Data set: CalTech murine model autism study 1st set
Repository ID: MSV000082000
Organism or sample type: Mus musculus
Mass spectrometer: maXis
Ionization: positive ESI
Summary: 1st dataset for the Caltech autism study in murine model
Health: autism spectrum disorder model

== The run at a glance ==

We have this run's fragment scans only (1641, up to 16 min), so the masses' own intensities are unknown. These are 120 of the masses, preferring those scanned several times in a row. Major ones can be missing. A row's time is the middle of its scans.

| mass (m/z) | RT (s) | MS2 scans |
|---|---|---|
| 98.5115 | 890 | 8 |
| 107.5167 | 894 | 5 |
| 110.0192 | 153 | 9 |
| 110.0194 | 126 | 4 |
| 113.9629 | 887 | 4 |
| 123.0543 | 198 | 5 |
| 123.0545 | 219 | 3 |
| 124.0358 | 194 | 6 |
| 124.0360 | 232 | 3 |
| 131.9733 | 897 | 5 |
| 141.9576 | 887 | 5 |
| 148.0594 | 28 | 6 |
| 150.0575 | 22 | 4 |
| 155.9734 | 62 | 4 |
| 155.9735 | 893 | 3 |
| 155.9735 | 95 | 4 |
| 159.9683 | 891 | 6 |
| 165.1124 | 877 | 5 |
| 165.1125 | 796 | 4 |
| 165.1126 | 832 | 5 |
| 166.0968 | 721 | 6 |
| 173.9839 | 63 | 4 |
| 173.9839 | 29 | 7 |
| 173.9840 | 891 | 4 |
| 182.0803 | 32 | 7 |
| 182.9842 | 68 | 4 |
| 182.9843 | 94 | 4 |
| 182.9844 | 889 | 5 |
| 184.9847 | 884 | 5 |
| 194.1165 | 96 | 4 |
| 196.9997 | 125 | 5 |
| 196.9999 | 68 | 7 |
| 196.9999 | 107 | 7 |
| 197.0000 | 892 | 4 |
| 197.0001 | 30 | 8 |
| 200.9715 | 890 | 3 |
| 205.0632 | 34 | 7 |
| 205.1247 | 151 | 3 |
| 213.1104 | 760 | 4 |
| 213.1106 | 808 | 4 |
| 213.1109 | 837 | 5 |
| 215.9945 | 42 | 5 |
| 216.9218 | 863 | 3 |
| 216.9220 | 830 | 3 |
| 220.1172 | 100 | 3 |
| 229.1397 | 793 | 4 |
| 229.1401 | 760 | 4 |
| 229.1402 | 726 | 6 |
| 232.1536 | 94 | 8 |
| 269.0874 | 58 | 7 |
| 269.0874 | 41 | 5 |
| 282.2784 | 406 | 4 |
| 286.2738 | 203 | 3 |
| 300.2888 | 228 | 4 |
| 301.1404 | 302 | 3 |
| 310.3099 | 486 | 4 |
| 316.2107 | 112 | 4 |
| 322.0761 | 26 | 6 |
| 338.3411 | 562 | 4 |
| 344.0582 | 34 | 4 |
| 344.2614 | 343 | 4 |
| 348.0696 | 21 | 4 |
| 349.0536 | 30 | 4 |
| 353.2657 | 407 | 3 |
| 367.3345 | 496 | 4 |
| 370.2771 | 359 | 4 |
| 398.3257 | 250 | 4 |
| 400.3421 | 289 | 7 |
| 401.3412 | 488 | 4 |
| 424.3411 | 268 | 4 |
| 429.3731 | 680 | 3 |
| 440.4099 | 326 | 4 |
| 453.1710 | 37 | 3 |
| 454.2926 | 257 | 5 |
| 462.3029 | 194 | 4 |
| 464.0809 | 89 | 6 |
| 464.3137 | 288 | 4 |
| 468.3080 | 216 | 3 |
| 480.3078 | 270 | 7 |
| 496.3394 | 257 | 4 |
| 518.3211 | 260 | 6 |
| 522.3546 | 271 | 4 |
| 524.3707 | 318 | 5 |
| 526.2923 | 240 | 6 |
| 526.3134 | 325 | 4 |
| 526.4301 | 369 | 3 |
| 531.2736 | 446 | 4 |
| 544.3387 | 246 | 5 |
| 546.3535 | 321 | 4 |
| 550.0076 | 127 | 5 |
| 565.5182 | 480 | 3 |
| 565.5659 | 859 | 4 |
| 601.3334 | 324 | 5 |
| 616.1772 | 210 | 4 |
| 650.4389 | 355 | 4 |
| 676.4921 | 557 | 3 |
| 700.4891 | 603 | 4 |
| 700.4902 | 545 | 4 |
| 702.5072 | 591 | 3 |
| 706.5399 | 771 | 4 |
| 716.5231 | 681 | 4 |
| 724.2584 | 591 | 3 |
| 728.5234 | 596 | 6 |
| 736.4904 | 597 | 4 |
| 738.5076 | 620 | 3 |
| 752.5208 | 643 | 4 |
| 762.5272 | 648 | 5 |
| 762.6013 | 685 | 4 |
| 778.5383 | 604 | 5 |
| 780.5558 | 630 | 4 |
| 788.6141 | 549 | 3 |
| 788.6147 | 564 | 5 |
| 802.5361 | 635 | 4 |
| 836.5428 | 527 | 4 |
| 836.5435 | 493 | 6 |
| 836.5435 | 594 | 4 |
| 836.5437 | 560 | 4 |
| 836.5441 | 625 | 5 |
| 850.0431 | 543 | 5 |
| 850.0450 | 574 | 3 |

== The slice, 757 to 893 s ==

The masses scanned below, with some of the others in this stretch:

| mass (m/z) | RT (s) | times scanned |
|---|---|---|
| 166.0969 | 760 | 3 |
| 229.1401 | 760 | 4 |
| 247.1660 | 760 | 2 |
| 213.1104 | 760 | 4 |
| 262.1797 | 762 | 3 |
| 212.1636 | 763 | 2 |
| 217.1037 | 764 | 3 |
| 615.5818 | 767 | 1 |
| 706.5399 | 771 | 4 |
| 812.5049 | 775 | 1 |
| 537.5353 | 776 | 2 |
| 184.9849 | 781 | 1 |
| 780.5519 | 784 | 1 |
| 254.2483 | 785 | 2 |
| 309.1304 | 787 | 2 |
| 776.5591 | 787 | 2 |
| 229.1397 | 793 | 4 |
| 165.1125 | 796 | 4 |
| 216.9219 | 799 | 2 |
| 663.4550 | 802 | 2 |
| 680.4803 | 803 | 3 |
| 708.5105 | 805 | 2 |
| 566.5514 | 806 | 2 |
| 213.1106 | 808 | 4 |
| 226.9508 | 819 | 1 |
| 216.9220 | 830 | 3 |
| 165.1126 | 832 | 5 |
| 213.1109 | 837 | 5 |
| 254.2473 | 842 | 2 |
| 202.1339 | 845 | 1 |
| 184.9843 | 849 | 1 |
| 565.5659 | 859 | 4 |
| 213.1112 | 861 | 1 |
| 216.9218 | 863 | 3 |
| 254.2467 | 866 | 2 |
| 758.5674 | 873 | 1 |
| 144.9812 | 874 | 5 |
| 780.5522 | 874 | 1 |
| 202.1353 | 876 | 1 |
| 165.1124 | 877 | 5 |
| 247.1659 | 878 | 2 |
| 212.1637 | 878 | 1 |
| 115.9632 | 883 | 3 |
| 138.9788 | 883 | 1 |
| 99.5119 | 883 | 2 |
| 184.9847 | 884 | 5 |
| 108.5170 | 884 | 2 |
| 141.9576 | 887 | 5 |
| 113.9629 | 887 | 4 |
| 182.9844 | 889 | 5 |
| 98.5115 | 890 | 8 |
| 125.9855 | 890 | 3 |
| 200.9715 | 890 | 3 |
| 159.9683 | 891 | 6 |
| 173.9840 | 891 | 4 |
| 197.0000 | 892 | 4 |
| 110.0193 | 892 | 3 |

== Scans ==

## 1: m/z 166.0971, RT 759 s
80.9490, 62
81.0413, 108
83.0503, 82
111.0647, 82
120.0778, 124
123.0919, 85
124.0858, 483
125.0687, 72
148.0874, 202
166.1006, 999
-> Losses from the precursor: C2H2O to 124.0858. Fragments with one fitting formula: 123.0919 C7H11N2+. Formula: undetermined. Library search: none.

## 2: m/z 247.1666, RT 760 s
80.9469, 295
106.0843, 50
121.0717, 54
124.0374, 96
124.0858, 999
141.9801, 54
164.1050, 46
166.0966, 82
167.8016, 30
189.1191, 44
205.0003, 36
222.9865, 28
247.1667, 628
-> Best ion formula, uncertain: C12H19N6+. This scan alone may not settle the call.
Assigned peaks:
124.0858 C6H10N3+
247.1667 C12H19N6+ precursor

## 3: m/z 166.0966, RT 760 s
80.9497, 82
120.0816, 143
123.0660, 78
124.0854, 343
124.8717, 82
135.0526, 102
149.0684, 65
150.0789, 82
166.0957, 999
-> Best ion formula, uncertain: C8H12N3O+. This scan alone may not settle the call.

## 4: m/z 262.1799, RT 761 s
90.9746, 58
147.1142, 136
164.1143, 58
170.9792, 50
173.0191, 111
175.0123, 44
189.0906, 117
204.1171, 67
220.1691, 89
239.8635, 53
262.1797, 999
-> Best ion formula, uncertain: C16H24NO2+.

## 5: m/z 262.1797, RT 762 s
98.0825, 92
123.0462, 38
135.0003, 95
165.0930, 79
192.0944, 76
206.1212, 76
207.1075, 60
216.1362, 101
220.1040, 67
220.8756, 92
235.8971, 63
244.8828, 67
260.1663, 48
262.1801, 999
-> Best ion formula, uncertain: C16H24NO2+.

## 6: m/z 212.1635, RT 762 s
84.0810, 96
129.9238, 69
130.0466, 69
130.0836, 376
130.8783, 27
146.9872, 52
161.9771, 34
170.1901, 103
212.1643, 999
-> Composition C12H22NO2+; not identified further. This scan alone may not settle the call.

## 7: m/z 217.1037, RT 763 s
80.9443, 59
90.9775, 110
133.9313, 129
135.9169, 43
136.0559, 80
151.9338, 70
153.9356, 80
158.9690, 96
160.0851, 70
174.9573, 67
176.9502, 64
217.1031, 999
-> Likely inorganic or metal-containing ion. This scan alone may not settle the call.

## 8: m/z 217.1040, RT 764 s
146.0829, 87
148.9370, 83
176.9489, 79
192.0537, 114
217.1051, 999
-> Likely inorganic or metal-containing ion. This scan alone may not settle the call.

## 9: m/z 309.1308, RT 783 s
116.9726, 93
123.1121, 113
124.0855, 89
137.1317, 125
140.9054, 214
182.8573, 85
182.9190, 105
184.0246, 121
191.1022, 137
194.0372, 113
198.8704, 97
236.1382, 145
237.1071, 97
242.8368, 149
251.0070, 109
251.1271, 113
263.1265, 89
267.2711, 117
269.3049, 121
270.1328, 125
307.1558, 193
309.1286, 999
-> Fragments with one fitting formula: 137.1317 C10H17+, 124.0855 C6H10N3+. Formula: undetermined. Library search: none.

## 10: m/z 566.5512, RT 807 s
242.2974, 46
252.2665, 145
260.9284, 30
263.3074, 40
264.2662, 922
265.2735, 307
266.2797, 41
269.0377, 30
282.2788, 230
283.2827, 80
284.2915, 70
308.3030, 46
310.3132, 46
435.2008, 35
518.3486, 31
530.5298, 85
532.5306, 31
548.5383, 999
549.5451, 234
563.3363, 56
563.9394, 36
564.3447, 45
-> ceramide; Cer 18:1;O2/18:0; C36H71NO3; [M+H]+. Double-bond positions are not determined.
Assigned peaks:
252.2665 C17H34N+
264.2662 C18H34N+
282.2788 C18H36NO+
284.2915 C18H38NO+
548.5383 C36H70NO2+ (H2O lost)

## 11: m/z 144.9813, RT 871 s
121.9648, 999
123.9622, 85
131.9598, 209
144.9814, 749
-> Likely inorganic or metal-containing ion.

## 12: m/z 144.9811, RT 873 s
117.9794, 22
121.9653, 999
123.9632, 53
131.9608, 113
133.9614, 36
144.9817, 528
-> Likely inorganic or metal-containing ion.

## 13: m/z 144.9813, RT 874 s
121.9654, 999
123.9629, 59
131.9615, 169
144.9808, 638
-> Likely inorganic or metal-containing ion.

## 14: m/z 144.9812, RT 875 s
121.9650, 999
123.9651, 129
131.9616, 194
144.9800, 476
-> Likely inorganic or metal-containing ion.

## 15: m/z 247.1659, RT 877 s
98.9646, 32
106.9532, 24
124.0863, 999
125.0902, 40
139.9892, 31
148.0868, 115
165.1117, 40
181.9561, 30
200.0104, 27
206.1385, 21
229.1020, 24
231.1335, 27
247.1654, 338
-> Best ion formula, uncertain: C12H19N6+.
Assigned peaks:
124.0863 C6H10N3+
148.0868 C8H10N3+ (C4H9N3 lost)
165.1117 C8H13N4+ (C4H6N2 lost)
247.1654 C12H19N6+ precursor

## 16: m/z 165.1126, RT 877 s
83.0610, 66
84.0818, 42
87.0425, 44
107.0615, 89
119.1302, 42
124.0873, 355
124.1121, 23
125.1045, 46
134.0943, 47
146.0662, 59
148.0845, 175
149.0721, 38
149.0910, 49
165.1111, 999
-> Composition C8H13N4+; not identified further. This scan alone may not settle the call.

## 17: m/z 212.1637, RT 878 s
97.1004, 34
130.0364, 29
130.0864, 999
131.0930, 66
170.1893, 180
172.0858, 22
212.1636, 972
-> Composition C12H22NO2+; not identified further. This scan alone may not settle the call.
Structure candidates for C12H21NO2 [M+H]+, most likely first:
1-cyclohexylpiperidine-2-carboxylic acid, O=C(O)C1CCCCN1C1CCCCC1: 0.19
1-(cyclohexylamino)cyclopentane-1-carboxylic acid, O=C(O)C1(NC2CCCCC2)CCCC1: 0.16
cyclohexyl piperidine-2-carboxylate, O=C(OC1CCCCC1)C1CCCCN1: 0.04
other: 0.61
Assigned peaks:
130.0864 C6H12NO2+ (C6H10 lost)
212.1636 C12H22NO2+ precursor

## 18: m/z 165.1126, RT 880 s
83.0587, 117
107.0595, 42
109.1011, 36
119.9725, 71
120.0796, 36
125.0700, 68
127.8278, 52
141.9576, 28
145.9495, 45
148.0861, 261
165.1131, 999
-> C8H13N4+; most likely C8H12N4 as [M+H]+. No structure assigned.
Structure candidates for C8H12N4 [M+H]+, most likely first:
2-methyl-3-(5-methyl-1H-pyrazol-3-yl)prop-2-enimidamide, CC(=Cc1cc(C)[nH]n1)C(=N)N: 0.12
CC1=CC2NN=CC=C(C)N2N1: 0.04
cyclooctane-1,3,5,7-tetraimine, N=C1CC(=N)CC(=N)CC(=N)C1: 0.03
other: 0.81
Assigned peaks:
83.0587 C4H7N2+ (C4H6N2 lost)
107.0595 C6H7N2+ (C2H6N2 lost)
148.0861 C8H10N3+ (NH3 lost)
165.1131 C8H13N4+ precursor

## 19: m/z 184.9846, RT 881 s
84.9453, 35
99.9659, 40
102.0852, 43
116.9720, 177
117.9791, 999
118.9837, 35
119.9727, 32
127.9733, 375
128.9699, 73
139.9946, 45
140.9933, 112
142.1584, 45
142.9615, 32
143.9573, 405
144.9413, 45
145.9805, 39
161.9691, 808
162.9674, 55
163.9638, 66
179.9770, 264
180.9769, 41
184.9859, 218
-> Likely inorganic or metal-containing ion.

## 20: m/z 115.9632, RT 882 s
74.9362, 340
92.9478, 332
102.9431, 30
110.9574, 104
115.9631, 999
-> Likely inorganic or metal-containing ion.

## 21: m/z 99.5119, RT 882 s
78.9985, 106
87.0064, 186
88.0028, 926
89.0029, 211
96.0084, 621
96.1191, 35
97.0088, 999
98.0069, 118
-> Formula: undetermined. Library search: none.

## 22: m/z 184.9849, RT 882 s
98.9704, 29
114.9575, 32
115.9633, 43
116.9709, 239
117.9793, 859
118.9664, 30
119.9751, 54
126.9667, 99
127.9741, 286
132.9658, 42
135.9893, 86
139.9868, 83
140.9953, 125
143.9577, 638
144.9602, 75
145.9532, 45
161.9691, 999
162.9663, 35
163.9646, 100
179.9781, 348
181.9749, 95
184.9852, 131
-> Likely inorganic or metal-containing ion.

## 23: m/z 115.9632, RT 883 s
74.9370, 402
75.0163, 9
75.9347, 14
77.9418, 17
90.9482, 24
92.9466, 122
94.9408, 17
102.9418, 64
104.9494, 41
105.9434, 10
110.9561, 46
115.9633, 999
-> Likely inorganic or metal-containing ion.

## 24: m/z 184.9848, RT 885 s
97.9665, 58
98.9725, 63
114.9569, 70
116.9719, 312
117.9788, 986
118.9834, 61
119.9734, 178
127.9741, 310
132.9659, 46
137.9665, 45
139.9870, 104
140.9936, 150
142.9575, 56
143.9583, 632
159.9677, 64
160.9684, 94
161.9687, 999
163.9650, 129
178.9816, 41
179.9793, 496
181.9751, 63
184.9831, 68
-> Likely inorganic or metal-containing ion.

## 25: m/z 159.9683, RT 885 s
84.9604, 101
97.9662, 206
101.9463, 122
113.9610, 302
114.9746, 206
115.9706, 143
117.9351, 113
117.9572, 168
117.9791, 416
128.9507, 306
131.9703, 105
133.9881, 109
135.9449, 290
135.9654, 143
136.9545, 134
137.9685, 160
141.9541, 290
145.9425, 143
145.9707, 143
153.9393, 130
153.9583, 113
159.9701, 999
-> Best ion formula, uncertain: C4H2NO4S+. This scan alone may not settle the call. Some main peaks are unassigned, so the spectrum may be mixed.

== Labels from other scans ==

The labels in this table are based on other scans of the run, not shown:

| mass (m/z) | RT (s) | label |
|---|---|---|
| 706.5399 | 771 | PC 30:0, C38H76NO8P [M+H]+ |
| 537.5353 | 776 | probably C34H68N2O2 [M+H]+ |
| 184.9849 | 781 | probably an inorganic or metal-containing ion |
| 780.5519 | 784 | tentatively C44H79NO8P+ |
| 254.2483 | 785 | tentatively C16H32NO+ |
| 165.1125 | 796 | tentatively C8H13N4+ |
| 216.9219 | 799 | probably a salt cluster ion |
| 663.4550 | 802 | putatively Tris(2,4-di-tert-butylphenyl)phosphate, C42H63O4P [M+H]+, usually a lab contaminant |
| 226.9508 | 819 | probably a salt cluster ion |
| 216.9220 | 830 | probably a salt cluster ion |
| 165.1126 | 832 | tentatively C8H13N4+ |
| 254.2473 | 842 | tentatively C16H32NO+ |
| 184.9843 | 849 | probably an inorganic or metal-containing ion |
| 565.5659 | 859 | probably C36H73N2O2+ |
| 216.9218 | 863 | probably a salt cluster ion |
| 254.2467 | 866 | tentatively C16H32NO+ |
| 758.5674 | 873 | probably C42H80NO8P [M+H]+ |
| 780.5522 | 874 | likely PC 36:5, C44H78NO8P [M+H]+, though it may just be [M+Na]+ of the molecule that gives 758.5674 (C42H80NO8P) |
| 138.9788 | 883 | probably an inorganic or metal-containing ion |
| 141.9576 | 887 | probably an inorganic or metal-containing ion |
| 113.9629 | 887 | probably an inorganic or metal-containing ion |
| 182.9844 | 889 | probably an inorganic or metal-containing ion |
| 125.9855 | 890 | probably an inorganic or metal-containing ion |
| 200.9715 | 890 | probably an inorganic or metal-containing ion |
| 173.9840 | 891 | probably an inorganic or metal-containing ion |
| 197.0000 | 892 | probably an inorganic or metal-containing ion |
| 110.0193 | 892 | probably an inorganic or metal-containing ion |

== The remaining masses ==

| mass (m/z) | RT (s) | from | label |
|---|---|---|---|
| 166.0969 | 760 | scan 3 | tentatively C8H12N3O+ |
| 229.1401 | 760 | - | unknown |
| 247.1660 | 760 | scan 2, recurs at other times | tentatively C12H19N6+ (perhaps background, or a peak's tail) |
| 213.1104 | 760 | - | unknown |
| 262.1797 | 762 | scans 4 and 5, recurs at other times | tentatively C16H24NO2+ (perhaps background, or a peak's tail) |
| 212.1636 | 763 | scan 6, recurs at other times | probably C12H22NO2+ (perhaps background, or a peak's tail) |
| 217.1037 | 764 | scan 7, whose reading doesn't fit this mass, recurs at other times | unknown (perhaps background, or a peak's tail) |
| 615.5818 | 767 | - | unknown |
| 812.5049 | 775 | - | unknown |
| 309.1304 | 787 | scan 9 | unknown |
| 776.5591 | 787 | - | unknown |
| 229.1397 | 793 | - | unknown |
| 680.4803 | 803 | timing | probably [M+NH4]+ of the molecule that gives 663.4550 (putatively Tris(2,4-di-tert-butylphenyl)phosphate), usually a lab contaminant |
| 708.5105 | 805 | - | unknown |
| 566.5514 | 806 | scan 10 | Cer 18:1;O2/18:0, C36H71NO3 [M+H]+ |
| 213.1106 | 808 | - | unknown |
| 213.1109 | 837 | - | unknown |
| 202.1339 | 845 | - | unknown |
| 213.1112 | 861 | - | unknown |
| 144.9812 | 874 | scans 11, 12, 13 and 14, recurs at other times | probably an inorganic or metal-containing ion (perhaps background, or a peak's tail) |
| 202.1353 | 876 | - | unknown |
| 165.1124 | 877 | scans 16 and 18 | probably C8H12N4 [M+H]+ |
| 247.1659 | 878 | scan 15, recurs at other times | tentatively C12H19N6+ (perhaps background, or a peak's tail) |
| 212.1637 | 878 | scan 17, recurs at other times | probably C12H22NO2+ (perhaps background, or a peak's tail) |
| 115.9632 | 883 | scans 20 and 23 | probably an inorganic or metal-containing ion |
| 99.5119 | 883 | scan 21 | unknown |
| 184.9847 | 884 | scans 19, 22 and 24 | probably an inorganic or metal-containing ion |
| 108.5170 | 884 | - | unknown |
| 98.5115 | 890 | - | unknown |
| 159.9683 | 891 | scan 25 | tentatively C4H2NO4S+ (the spectrum may be mixed) |

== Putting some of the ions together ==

- At 802 s, 2 masses probably come from one molecule, putatively Tris(2,4-di-tert-butylphenyl)phosphate (C42H63O4P), usually a lab contaminant: 663.4550 [M+H]+ and 680.4803 [M+NH4]+.